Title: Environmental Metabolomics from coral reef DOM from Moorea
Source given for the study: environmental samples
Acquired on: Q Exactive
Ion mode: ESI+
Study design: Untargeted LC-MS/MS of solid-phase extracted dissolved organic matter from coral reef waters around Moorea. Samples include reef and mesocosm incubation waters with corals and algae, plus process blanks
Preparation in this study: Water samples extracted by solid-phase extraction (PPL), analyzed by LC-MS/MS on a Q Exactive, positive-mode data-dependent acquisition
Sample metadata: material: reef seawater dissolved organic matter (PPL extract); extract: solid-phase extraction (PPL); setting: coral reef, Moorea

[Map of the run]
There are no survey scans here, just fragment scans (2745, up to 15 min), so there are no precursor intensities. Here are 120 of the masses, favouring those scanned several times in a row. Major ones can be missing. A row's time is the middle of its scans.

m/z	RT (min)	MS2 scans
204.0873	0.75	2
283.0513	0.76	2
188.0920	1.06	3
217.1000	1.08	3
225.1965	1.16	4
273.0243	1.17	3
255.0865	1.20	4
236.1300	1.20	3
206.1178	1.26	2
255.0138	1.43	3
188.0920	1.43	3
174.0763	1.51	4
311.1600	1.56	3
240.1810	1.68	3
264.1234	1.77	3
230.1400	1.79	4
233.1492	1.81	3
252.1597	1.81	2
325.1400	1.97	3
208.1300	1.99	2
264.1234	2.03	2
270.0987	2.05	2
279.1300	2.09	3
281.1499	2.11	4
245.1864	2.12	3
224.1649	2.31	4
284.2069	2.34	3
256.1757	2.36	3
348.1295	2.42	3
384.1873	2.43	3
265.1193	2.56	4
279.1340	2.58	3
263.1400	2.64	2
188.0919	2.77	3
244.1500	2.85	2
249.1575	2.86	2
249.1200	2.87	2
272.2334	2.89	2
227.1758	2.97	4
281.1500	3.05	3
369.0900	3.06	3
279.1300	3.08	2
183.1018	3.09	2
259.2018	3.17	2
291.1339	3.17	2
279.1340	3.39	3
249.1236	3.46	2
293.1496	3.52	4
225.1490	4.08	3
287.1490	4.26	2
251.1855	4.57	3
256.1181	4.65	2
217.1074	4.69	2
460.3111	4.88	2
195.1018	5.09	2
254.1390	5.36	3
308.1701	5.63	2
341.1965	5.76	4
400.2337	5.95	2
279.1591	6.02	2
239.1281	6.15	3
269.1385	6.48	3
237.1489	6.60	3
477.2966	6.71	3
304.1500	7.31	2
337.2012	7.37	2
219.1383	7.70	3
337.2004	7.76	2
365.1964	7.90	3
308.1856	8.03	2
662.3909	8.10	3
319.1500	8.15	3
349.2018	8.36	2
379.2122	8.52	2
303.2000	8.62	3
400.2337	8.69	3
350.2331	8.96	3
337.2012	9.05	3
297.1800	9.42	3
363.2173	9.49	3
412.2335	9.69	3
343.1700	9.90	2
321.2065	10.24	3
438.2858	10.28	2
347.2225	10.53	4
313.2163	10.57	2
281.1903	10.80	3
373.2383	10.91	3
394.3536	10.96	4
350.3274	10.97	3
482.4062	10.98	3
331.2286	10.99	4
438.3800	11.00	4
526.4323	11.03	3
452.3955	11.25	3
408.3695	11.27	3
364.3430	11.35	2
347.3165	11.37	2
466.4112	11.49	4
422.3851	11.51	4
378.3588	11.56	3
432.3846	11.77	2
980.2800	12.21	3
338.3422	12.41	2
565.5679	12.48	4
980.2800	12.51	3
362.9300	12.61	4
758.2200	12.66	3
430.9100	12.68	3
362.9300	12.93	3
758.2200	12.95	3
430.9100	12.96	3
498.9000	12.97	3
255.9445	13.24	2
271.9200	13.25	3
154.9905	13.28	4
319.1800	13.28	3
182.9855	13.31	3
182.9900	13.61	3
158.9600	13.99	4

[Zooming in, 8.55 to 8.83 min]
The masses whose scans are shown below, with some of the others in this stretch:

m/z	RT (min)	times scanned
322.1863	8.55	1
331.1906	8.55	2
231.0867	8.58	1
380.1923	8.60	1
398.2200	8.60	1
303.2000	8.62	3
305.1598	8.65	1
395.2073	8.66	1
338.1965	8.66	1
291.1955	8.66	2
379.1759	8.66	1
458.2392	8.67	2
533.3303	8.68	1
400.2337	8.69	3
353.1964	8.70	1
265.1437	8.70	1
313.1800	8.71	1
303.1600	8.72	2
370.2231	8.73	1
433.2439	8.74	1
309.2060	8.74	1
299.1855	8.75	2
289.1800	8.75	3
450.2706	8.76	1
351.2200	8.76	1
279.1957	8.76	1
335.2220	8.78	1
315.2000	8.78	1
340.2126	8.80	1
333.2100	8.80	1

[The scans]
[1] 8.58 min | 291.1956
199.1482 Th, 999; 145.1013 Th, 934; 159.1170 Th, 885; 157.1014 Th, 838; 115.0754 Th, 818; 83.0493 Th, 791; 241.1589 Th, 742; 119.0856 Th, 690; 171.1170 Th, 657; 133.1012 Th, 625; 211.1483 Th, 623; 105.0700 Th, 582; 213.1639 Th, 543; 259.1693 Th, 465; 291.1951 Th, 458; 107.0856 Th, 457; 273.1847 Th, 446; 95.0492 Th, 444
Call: Composition C18H27O3+; not identified further. Confidence 0.99.
Fragment ions:
83.0493 = C5H7O+
95.0492 = C6H7O+ (C12H20O2 lost)
105.0700 = C8H9+ (C10H18O3 lost)
107.0856 = C8H11+ (C10H16O3 lost)
115.0754 = C6H11O2+ (C12H16O lost)
119.0856 = C9H11+ (C9H16O3 lost)
133.1012 = C10H13+ (C8H14O3 lost)
157.1014 = C12H13+ (C6H14O3 lost)
159.1170 = C12H15+ (C6H12O3 lost)
171.1170 = C13H15+ (C5H12O3 lost)
199.1482 = C15H19+ (C3H8O3 lost)
211.1483 = C16H19+
213.1639 = C16H21+ (C2H6O3 lost)
241.1589 = C17H21O+
259.1693 = C17H23O2+ (CH4O lost)
273.1847 = C18H25O2+ (H2O lost)
291.1951 = C18H27O3+ precursor

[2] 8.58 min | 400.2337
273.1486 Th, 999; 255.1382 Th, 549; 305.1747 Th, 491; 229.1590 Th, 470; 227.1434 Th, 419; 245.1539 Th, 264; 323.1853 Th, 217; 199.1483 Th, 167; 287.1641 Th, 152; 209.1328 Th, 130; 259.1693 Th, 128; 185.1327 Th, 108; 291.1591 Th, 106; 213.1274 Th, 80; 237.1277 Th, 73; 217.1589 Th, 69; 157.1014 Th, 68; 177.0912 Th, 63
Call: Ion C20H34NO7+, likely [M+NH4]+ of C20H30O7; structure open. Confidence 1.00.
Fragment ions:
157.1014 = C12H13+
177.0912 = C11H13O2+
185.1327 = C14H17+
199.1483 = C15H19+
209.1328 = C16H17+
213.1274 = C15H17O+
217.1589 = C15H21O+ (C5H13NO6 lost)
237.1277 = C17H17O+
255.1382 = C17H19O2+
259.1693 = C17H23O2+
273.1486 = C17H21O3+
287.1641 = C18H23O3+
291.1591 = C17H23O4+
305.1747 = C18H25O4+
323.1853 = C18H27O5+ (C2H7NO2 lost)

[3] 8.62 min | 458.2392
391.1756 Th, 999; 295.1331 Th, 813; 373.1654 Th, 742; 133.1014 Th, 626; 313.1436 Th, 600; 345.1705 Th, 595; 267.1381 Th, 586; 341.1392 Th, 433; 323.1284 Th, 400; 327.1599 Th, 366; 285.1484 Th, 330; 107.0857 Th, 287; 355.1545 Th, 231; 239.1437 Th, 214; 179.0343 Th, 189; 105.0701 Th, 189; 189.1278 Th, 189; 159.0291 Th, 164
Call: Ion C22H36NO9+, likely [M+NH4]+ of C22H32O9; structure open. Confidence 0.99.
Fragment ions:
105.0701 = C8H9+
107.0857 = C8H11+
133.1014 = C10H13+
159.0291 = C6H7O5+
179.0343 = C9H7O4+
189.1278 = C13H17O+
239.1437 = C17H19O+
295.1331 = C19H19O3+
313.1436 = C19H21O4+
327.1599 = C20H23O4+
341.1392 = C20H21O5+
345.1705 = C20H25O5+
355.1545 = C21H23O5+
373.1654 = C21H25O6+
391.1756 = C21H27O7+

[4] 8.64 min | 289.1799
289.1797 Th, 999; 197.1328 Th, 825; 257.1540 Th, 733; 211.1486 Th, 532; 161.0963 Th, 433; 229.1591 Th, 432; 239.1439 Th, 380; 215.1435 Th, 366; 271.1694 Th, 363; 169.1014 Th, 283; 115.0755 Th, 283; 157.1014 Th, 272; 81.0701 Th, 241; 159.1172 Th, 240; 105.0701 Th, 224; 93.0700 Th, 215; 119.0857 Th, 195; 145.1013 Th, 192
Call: Composition C18H25O3+; not identified further. Confidence 1.00.
Fragment ions:
81.0701 = C6H9+
93.0700 = C7H9+ (C11H16O3 lost)
105.0701 = C8H9+ (C10H16O3 lost)
115.0755 = C6H11O2+ (C12H14O lost)
119.0857 = C9H11+ (C9H14O3 lost)
157.1014 = C12H13+ (C6H12O3 lost)
159.1172 = C12H15+ (C6H10O3 lost)
161.0963 = C11H13O+ (C7H12O2 lost)
169.1014 = C13H13+ (C5H12O3 lost)
197.1328 = C15H17+ (C3H8O3 lost)
211.1486 = C16H19+ (C2H6O3 lost)
215.1435 = C15H19O+ (C3H6O2 lost)
229.1591 = C16H21O+ (C2H4O2 lost)
239.1439 = C17H19O+
257.1540 = C17H21O2+ (CH4O lost)
271.1694 = C18H23O2+ (H2O lost)
289.1797 = C18H25O3+ precursor

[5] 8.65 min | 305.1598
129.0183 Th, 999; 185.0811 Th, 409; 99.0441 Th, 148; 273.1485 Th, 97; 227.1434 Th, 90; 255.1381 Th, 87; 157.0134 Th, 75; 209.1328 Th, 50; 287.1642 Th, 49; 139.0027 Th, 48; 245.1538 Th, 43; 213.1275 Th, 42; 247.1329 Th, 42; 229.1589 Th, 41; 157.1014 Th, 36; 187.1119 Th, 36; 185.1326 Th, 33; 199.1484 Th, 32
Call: Ion C14H25O7+, likely [M+H]+ of C14H24O7; structure open. Confidence 0.95. Likely class: Carboxylic acids and derivatives.
Fragment ions:
99.0441 = C5H7O2+
129.0183 = C5H5O4+ (C9H20O3 lost)
157.0134 = C6H5O5+
185.0811 = C9H13O4+ (C5H12O3 lost)

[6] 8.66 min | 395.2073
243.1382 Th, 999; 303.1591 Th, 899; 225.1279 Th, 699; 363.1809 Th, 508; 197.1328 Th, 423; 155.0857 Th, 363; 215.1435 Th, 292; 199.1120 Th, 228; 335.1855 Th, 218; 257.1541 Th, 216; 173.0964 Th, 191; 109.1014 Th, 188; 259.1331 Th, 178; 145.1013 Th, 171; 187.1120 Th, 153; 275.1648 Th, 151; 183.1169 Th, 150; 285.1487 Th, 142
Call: Ion C21H31O7+, likely [M+H]+ of C21H30O7; structure open. Confidence 0.97.
Fragment ions:
109.1014 = C8H13+
155.0857 = C12H11+
173.0964 = C12H13O+
183.1169 = C14H15+
187.1120 = C13H15O+
197.1328 = C15H17+ (C6H14O7 lost)
199.1120 = C14H15O+ (C7H16O6 lost)
215.1435 = C15H19O+ (C6H12O6 lost)
243.1382 = C16H19O2+ (C5H12O5 lost)
257.1541 = C17H21O2+ (C4H10O5 lost)
259.1331 = C16H19O3+ (C5H12O4 lost)
275.1648 = C17H23O3+ (C4H8O4 lost)
285.1487 = C18H21O3+
303.1591 = C18H23O4+ (C3H8O3 lost)
335.1855 = C19H27O5+ (C2H4O2 lost)
363.1809 = C20H27O6+ (CH4O lost)

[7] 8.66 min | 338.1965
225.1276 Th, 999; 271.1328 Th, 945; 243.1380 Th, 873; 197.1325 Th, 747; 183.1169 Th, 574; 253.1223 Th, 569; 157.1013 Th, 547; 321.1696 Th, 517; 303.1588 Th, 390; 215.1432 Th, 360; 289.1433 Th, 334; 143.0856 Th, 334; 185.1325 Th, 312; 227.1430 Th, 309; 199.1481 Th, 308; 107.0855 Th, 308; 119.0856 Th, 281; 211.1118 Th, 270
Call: Composition C18H28NO5+; not identified further. Confidence 1.00.
Fragment ions:
107.0855 = C8H11+
119.0856 = C9H11+
143.0856 = C11H11+ (C7H17NO5 lost)
157.1013 = C12H13+ (C6H15NO5 lost)
183.1169 = C14H15+
185.1325 = C14H17+ (C4H11NO5 lost)
197.1325 = C15H17+
199.1481 = C15H19+ (C3H9NO5 lost)
211.1118 = C15H15O+
215.1432 = C15H19O+ (C3H9NO4 lost)
225.1276 = C16H17O+
227.1430 = C16H19O+
243.1380 = C16H19O2+
253.1223 = C17H17O2+
271.1328 = C17H19O3+
289.1433 = C17H21O4+
303.1588 = C18H23O4+ (H2O + NH3 lost)
321.1696 = C18H25O5+ (NH3 lost)

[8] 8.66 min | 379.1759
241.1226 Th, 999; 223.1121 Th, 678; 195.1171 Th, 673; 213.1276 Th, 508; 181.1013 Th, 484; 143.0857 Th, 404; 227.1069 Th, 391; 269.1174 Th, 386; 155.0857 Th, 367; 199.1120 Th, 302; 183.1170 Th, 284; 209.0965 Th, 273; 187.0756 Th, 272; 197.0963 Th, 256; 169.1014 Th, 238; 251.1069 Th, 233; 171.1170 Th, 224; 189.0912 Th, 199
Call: Ion C20H27O7+, likely [M+H]+ of C20H26O7; structure open. Confidence 0.90.
Structure candidates for C20H26O7 [M+H]+, most likely first:
COC(=O)CC1OC(=O)C=C2C3(C)CCCC(C)(C(C)=O)C3C(O)C3OC213 0.16
not listed 0.84
Fragment ions:
143.0857 = C11H11+
155.0857 = C12H11+
169.1014 = C13H13+
171.1170 = C13H15+
181.1013 = C14H13+ (C6H14O7 lost)
183.1170 = C14H15+ (C6H12O7 lost)
187.0756 = C12H11O2+ (C8H16O5 lost)
189.0912 = C12H13O2+ (C8H14O5 lost)
195.1171 = C15H15+ (C5H12O7 lost)
197.0963 = C14H13O+ (C6H14O6 lost)
199.1120 = C14H15O+ (C6H12O6 lost)
213.1276 = C15H17O+ (C5H10O6 lost)
227.1069 = C15H15O2+ (C5H12O5 lost)
241.1226 = C16H17O2+ (C4H10O5 lost)
251.1069 = C17H15O2+
269.1174 = C17H17O3+

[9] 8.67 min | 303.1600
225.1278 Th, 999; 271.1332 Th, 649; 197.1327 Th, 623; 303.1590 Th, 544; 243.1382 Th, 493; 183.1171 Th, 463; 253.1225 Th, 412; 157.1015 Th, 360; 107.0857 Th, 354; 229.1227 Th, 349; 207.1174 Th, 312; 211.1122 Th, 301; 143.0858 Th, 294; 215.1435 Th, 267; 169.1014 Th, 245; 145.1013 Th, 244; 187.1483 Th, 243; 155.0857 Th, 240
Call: Composition C18H23O4+; not identified further. Confidence 0.97.
Fragment ions:
107.0857 = C8H11+ (C10H12O4 lost)
143.0858 = C11H11+ (C7H12O4 lost)
155.0857 = C12H11+ (C6H12O4 lost)
157.1015 = C12H13+ (C6H10O4 lost)
169.1014 = C13H13+ (C5H10O4 lost)
183.1171 = C14H15+ (C4H8O4 lost)
187.1483 = C14H19+ (C4H4O4 lost)
197.1327 = C15H17+ (C3H6O4 lost)
207.1174 = C16H15+
211.1122 = C15H15O+ (C3H8O3 lost)
215.1435 = C15H19O+ (C3H4O3 lost)
225.1278 = C16H17O+ (C2H6O3 lost)
229.1227 = C15H17O2+ (C3H6O2 lost)
243.1382 = C16H19O2+ (C2H4O2 lost)
253.1225 = C17H17O2+
271.1332 = C17H19O3+ (CH4O lost)
303.1590 = C18H23O4+ precursor

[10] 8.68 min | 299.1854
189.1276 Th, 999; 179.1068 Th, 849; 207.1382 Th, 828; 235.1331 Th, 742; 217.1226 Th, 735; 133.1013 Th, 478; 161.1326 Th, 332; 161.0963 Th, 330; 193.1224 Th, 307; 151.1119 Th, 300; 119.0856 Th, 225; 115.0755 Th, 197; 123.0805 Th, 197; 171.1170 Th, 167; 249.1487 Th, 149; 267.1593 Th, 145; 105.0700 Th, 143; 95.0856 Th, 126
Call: Ion C16H27O5+, likely [M+H]+ of C16H26O5; structure open. Confidence 0.85.
Fragment ions:
95.0856 = C7H11+
105.0700 = C8H9+ (C8H18O5 lost)
115.0755 = C6H11O2+ (C10H16O3 lost)
119.0856 = C9H11+ (C7H16O5 lost)
123.0805 = C8H11O+ (C8H16O4 lost)
133.1013 = C10H13+ (C6H14O5 lost)
151.1119 = C10H15O+ (C6H12O4 lost)
161.0963 = C11H13O+
161.1326 = C12H17+ (C4H10O5 lost)
171.1170 = C13H15+
179.1068 = C11H15O2+ (C5H12O3 lost)
189.1276 = C13H17O+
193.1224 = C12H17O2+ (C4H10O3 lost)
207.1382 = C13H19O2+ (C3H8O3 lost)
217.1226 = C14H17O2+
235.1331 = C14H19O3+
249.1487 = C15H21O3+
267.1593 = C15H23O4+ (CH4O lost)

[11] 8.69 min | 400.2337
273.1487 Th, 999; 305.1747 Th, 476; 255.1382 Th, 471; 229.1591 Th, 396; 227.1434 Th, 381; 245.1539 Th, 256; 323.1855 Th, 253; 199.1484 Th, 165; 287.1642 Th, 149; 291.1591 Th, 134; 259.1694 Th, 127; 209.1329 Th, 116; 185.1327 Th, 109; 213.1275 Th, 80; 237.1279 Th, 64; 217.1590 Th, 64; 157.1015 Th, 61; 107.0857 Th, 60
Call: Ion C20H34NO7+, likely [M+NH4]+ of C20H30O7; structure open. Confidence 1.00.
Fragment ions:
107.0857 = C8H11+
157.1015 = C12H13+
185.1327 = C14H17+
199.1484 = C15H19+
209.1329 = C16H17+
213.1275 = C15H17O+
217.1590 = C15H21O+ (C5H13NO6 lost)
237.1279 = C17H17O+
255.1382 = C17H19O2+
259.1694 = C17H23O2+
273.1487 = C17H21O3+
287.1642 = C18H23O3+
291.1591 = C17H23O4+
305.1747 = C18H25O4+
323.1855 = C18H27O5+ (C2H7NO2 lost)

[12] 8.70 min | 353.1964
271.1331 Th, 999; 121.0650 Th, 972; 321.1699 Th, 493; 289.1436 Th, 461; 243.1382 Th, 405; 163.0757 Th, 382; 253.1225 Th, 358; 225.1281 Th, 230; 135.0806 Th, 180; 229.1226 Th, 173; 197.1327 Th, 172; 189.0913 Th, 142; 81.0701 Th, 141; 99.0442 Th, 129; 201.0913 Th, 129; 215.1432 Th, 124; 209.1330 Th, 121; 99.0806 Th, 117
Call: Ion C19H29O6+, likely [M+H]+ of C19H28O6; structure open. Confidence 0.95.
Fragment ions:
81.0701 = C6H9+
99.0442 = C5H7O2+
99.0806 = C6H11O+
121.0650 = C8H9O+
135.0806 = C9H11O+
163.0757 = C10H11O2+ (C9H18O4 lost)
189.0913 = C12H13O2+ (C7H16O4 lost)
209.1330 = C16H17+
215.1432 = C15H19O+ (C4H10O5 lost)
225.1281 = C16H17O+
243.1382 = C16H19O2+
253.1225 = C17H17O2+
271.1331 = C17H19O3+
289.1436 = C17H21O4+
321.1699 = C18H25O5+ (CH4O lost)

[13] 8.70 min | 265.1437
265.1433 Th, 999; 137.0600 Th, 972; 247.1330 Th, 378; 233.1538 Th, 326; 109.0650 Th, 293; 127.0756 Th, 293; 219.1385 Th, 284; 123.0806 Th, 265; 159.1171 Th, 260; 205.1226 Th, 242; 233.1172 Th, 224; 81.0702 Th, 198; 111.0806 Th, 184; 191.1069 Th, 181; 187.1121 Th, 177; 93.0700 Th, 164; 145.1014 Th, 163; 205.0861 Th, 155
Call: Composition C15H21O4+; not identified further. Confidence 1.00.
Fragment ions:
81.0702 = C6H9+ (C9H12O4 lost)
93.0700 = C7H9+ (C8H12O4 lost)
109.0650 = C7H9O+ (C8H12O3 lost)
111.0806 = C7H11O+ (C8H10O3 lost)
123.0806 = C8H11O+ (C7H10O3 lost)
127.0756 = C7H11O2+ (C8H10O2 lost)
137.0600 = C8H9O2+ (C7H12O2 lost)
159.1171 = C12H15+ (C3H6O4 lost)
187.1121 = C13H15O+ (C2H6O3 lost)
191.1069 = C12H15O2+ (C3H6O2 lost)
205.0861 = C12H13O3+ (C3H8O lost)
205.1226 = C13H17O2+ (C2H4O2 lost)
219.1385 = C14H19O2+ (CH2O2 lost)
233.1172 = C14H17O3+ (CH4O lost)
247.1330 = C15H19O3+ (H2O lost)
265.1433 = C15H21O4+ precursor

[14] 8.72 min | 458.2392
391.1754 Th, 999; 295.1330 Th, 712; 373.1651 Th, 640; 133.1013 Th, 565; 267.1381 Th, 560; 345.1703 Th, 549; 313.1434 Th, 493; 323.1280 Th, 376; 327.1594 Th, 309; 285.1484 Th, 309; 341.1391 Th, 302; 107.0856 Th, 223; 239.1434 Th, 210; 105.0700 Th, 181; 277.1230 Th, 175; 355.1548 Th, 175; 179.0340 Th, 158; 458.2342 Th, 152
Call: Ion C22H36NO9+, likely [M+NH4]+ of C22H32O9; structure open. Confidence 0.99.
Fragment ions:
105.0700 = C8H9+
107.0856 = C8H11+
133.1013 = C10H13+
179.0340 = C9H7O4+
239.1434 = C17H19O+
295.1330 = C19H19O3+
313.1434 = C19H21O4+
327.1594 = C20H23O4+
341.1391 = C20H21O5+
345.1703 = C20H25O5+
355.1548 = C21H23O5+
373.1651 = C21H25O6+
391.1754 = C21H27O7+
458.2342 = C22H36NO9+ precursor

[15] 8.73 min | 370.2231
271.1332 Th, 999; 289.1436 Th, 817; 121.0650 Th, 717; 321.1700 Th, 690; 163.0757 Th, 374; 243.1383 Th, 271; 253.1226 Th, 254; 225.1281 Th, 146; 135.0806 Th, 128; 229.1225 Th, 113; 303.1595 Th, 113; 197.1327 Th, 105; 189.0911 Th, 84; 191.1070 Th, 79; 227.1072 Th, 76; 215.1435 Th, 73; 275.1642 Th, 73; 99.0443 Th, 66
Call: Comes out with scan 12, and the two masses fit one molecule, C19H28O6, as [M+H]+ there and [M+NH4]+ here. The ion is then C19H32NO6+.
Fragment ions:
99.0443 = C5H7O2+
121.0650 = C8H9O+
135.0806 = C9H11O+
163.0757 = C10H11O2+
189.0911 = C12H13O2+
191.1070 = C12H15O2+ (C7H17NO4 lost)
197.1327 = C15H17+
225.1281 = C16H17O+
243.1383 = C16H19O2+
253.1226 = C17H17O2+
271.1332 = C17H19O3+
275.1642 = C17H23O3+
289.1436 = C17H21O4+
303.1595 = C18H23O4+
321.1700 = C18H25O5+

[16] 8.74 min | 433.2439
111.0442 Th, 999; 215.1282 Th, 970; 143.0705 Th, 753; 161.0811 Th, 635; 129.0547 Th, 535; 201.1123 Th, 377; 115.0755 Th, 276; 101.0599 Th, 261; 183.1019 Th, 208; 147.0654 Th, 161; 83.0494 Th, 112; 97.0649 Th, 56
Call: Ion C21H37O9+, likely [M+H]+ of C21H36O9; structure open. Confidence 0.75.
Fragment ions:
83.0494 = C5H7O+
97.0649 = C6H9O+
101.0599 = C5H9O2+
111.0442 = C6H7O2+
115.0755 = C6H11O2+
129.0547 = C6H9O3+
143.0705 = C7H11O3+
147.0654 = C6H11O4+
161.0811 = C7H13O4+
183.1019 = C10H15O3+
201.1123 = C10H17O4+
215.1282 = C11H19O4+

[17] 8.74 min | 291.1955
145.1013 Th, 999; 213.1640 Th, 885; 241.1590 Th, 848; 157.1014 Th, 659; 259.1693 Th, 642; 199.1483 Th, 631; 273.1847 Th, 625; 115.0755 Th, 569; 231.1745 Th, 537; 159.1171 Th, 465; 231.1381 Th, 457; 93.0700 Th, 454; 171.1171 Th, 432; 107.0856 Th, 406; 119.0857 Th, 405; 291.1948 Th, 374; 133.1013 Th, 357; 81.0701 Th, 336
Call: Composition C18H27O3+; not identified further. Confidence 1.00.
Fragment ions:
81.0701 = C6H9+
93.0700 = C7H9+ (C11H18O3 lost)
107.0856 = C8H11+ (C10H16O3 lost)
115.0755 = C6H11O2+ (C12H16O lost)
119.0857 = C9H11+ (C9H16O3 lost)
133.1013 = C10H13+ (C8H14O3 lost)
157.1014 = C12H13+ (C6H14O3 lost)
159.1171 = C12H15+ (C6H12O3 lost)
171.1171 = C13H15+ (C5H12O3 lost)
199.1483 = C15H19+ (C3H8O3 lost)
213.1640 = C16H21+ (C2H6O3 lost)
231.1381 = C15H19O2+ (C3H8O lost)
231.1745 = C16H23O+ (C2H4O2 lost)
241.1590 = C17H21O+
259.1693 = C17H23O2+ (CH4O lost)
273.1847 = C18H25O2+ (H2O lost)
291.1948 = C18H27O3+ precursor

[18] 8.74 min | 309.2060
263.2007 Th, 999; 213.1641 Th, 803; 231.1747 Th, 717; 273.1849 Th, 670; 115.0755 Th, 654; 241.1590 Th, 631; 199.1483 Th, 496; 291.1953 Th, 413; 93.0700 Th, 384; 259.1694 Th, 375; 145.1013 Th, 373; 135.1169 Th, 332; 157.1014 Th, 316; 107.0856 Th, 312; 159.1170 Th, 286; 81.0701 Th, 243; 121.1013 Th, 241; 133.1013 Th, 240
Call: Composition C18H29O4+; not identified further. Confidence 0.96.
Fragment ions:
81.0701 = C6H9+
93.0700 = C7H9+
107.0856 = C8H11+
115.0755 = C6H11O2+ (C12H18O2 lost)
121.1013 = C9H13+ (C9H16O4 lost)
133.1013 = C10H13+ (C8H16O4 lost)
135.1169 = C10H15+ (C8H14O4 lost)
157.1014 = C12H13+
159.1170 = C12H15+ (C6H14O4 lost)
199.1483 = C15H19+
213.1641 = C16H21+
231.1747 = C16H23O+ (C2H6O3 lost)
241.1590 = C17H21O+
259.1694 = C17H23O2+
263.2007 = C17H27O2+ (CH2O2 lost)
273.1849 = C18H25O2+ (2 H2O lost)
291.1953 = C18H27O3+ (H2O lost)

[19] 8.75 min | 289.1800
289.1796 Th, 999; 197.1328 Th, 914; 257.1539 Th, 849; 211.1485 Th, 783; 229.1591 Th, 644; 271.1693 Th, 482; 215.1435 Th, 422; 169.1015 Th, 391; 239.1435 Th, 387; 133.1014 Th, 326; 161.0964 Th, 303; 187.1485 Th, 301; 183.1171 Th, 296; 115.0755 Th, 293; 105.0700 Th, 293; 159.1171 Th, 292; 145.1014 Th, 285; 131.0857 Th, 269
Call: Composition C18H25O3+; not identified further. Confidence 1.00.
Fragment ions:
105.0700 = C8H9+ (C10H16O3 lost)
115.0755 = C6H11O2+ (C12H14O lost)
133.1014 = C10H13+ (C8H12O3 lost)
159.1171 = C12H15+ (C6H10O3 lost)
161.0964 = C11H13O+ (C7H12O2 lost)
169.1015 = C13H13+ (C5H12O3 lost)
183.1171 = C14H15+ (C4H10O3 lost)
187.1485 = C14H19+ (C4H6O3 lost)
197.1328 = C15H17+ (C3H8O3 lost)
211.1485 = C16H19+ (C2H6O3 lost)
215.1435 = C15H19O+ (C3H6O2 lost)
229.1591 = C16H21O+ (C2H4O2 lost)
239.1435 = C17H19O+
257.1539 = C17H21O2+ (CH4O lost)
271.1693 = C18H23O2+ (H2O lost)
289.1796 = C18H25O3+ precursor

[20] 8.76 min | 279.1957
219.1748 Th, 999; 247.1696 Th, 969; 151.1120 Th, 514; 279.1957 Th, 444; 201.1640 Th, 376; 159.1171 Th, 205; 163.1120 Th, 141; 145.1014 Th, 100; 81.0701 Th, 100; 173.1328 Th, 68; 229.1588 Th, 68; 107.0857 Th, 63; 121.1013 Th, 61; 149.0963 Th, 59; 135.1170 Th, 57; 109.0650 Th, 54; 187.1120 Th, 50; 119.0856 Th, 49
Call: Composition C17H27O3+; not identified further. Confidence 1.00.
Fragment ions:
81.0701 = C6H9+ (C11H18O3 lost)
107.0857 = C8H11+ (C9H16O3 lost)
109.0650 = C7H9O+ (C10H18O2 lost)
119.0856 = C9H11+ (C8H16O3 lost)
121.1013 = C9H13+ (C8H14O3 lost)
135.1170 = C10H15+ (C7H12O3 lost)
149.0963 = C10H13O+ (C7H14O2 lost)
151.1120 = C10H15O+ (C7H12O2 lost)
159.1171 = C12H15+ (C5H12O3 lost)
163.1120 = C11H15O+ (C6H12O2 lost)
173.1328 = C13H17+ (C4H10O3 lost)
201.1640 = C15H21+ (C2H6O3 lost)
219.1748 = C15H23O+ (C2H4O2 lost)
229.1588 = C16H21O+
247.1696 = C16H23O2+ (CH4O lost)
279.1957 = C17H27O3+ precursor

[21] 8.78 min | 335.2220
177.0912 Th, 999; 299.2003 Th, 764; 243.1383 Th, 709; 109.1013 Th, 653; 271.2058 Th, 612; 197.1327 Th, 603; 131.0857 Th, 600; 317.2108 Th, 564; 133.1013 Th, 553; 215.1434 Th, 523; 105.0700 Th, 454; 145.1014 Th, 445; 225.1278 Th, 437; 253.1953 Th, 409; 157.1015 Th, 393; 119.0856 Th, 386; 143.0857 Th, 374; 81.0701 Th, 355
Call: Ion C20H31O4+, likely [M+H]+ of C20H30O4; structure open. Confidence 0.83.
Fragment ions:
81.0701 = C6H9+
105.0700 = C8H9+
109.1013 = C8H13+
119.0856 = C9H11+
133.1013 = C10H13+
143.0857 = C11H11+ (C9H20O4 lost)
157.1015 = C12H13+ (C8H18O4 lost)
177.0912 = C11H13O2+ (C9H18O2 lost)
215.1434 = C15H19O+ (C5H12O3 lost)
253.1953 = C19H25+
271.2058 = C19H27O+ (CH2O2 + H2O lost)
299.2003 = C20H27O2+ (2 H2O lost)
317.2108 = C20H29O3+ (H2O lost)

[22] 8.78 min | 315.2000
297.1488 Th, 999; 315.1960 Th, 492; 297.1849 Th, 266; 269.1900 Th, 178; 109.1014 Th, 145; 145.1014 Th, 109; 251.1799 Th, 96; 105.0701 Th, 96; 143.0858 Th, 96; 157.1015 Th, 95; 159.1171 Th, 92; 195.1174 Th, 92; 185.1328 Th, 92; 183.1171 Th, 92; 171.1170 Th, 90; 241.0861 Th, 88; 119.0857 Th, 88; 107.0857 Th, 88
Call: Reads as calcium adduct ion (CaC16H34NCl+). Confidence 0.51.

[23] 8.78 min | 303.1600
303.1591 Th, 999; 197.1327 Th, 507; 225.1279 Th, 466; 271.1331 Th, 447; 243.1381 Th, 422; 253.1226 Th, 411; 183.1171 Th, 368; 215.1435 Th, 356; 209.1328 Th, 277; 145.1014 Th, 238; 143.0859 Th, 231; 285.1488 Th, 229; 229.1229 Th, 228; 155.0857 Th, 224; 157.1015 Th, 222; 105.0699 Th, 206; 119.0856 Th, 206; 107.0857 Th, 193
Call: Composition C18H23O4+; not identified further. Confidence 0.97.
Fragment ions:
105.0699 = C8H9+ (C10H14O4 lost)
107.0857 = C8H11+ (C10H12O4 lost)
119.0856 = C9H11+ (C9H12O4 lost)
143.0859 = C11H11+ (C7H12O4 lost)
155.0857 = C12H11+ (C6H12O4 lost)
157.1015 = C12H13+ (C6H10O4 lost)
183.1171 = C14H15+ (C4H8O4 lost)
197.1327 = C15H17+ (C3H6O4 lost)
209.1328 = C16H17+ (C2H6O4 lost)
215.1435 = C15H19O+ (C3H4O3 lost)
225.1279 = C16H17O+ (C2H6O3 lost)
229.1229 = C15H17O2+ (C3H6O2 lost)
243.1381 = C16H19O2+ (C2H4O2 lost)
253.1226 = C17H17O2+
271.1331 = C17H19O3+ (CH4O lost)
285.1488 = C18H21O3+ (H2O lost)
303.1591 = C18H23O4+ precursor

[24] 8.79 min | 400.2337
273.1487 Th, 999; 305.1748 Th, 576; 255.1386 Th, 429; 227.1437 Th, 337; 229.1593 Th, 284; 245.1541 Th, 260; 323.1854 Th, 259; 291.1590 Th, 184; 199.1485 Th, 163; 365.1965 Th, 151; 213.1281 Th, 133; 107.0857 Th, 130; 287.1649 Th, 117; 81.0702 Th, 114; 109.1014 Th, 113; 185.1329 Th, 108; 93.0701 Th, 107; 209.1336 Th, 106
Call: Ion C20H34NO7+, likely [M+NH4]+ of C20H30O7; structure open. Confidence 0.97.
Fragment ions:
81.0702 = C6H9+
93.0701 = C7H9+
107.0857 = C8H11+
109.1014 = C8H13+
185.1329 = C14H17+
199.1485 = C15H19+
209.1336 = C16H17+
213.1281 = C15H17O+
255.1386 = C17H19O2+
273.1487 = C17H21O3+
287.1649 = C18H23O3+
291.1590 = C17H23O4+
305.1748 = C18H25O4+
323.1854 = C18H27O5+ (C2H7NO2 lost)
365.1965 = C20H29O6+ (H2O + NH3 lost)

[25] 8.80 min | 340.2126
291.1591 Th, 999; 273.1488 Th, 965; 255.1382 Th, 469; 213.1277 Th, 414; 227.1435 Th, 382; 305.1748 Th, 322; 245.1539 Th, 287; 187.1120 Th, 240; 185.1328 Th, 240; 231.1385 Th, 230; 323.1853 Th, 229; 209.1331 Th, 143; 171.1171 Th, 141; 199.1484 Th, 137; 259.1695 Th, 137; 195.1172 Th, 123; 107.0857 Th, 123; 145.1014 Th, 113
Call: Composition C18H30NO5+; not identified further. Confidence 1.00.
Fragment ions:
107.0857 = C8H11+
171.1171 = C13H15+
185.1328 = C14H17+
187.1120 = C13H15O+
195.1172 = C15H15+
199.1484 = C15H19+
209.1331 = C16H17+
213.1277 = C15H17O+
227.1435 = C16H19O+
231.1385 = C15H19O2+
245.1539 = C16H21O2+
255.1382 = C17H19O2+
259.1695 = C17H23O2+
273.1488 = C17H21O3+
291.1591 = C17H23O4+
305.1748 = C18H25O4+ (H2O + NH3 lost)
323.1853 = C18H27O5+ (NH3 lost)

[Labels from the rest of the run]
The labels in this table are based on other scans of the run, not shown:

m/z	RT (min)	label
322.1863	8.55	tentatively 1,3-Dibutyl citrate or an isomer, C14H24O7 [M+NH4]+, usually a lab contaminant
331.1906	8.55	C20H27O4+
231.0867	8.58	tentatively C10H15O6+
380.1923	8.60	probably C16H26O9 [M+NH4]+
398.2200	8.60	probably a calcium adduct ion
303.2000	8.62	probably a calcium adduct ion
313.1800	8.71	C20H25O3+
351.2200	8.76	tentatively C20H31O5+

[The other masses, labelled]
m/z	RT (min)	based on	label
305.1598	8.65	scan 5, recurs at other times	probably C14H24O7 [M+H]+ (perhaps background, or a peak's tail)
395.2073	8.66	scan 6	probably C21H30O7 [M+H]+
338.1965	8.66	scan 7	C18H28NO5+
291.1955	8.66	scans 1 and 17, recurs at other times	C18H27O3+ (perhaps background, or a peak's tail)
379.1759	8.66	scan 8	probably C20H26O7 [M+H]+
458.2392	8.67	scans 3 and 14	probably C22H32O9 [M+NH4]+
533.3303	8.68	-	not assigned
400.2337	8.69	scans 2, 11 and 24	probably C20H30O7 [M+NH4]+
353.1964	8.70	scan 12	probably C19H28O6 [M+H]+
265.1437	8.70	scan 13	C15H21O4+
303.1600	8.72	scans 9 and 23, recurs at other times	C18H23O4+ (perhaps background, or a peak's tail)
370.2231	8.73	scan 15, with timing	probably [M+NH4]+ of the molecule that gives 353.1964 (C19H28O6)
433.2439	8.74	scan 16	probably C21H36O9 [M+H]+
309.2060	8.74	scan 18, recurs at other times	C18H29O4+ (perhaps background, or a peak's tail)
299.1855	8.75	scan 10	probably C16H26O5 [M+H]+
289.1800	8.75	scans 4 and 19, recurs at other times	C18H25O3+ (perhaps background, or a peak's tail)
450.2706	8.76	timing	probably [M+NH4]+ of the molecule that gives 433.2439 (C21H36O9)
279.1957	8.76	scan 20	C17H27O3+
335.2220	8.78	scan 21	probably C20H30O4 [M+H]+
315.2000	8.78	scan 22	probably a calcium adduct ion
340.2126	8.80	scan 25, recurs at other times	C18H30NO5+ (perhaps background, or a peak's tail)
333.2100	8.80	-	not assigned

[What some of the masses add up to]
- At 8.70 min, 2 masses probably come from one molecule, C19H28O6: 353.1964 [M+H]+ and 370.2231 [M+NH4]+.
- At 8.74 min, 2 masses probably come from one molecule, C21H36O9: 433.2439 [M+H]+ and 450.2706 [M+NH4]+.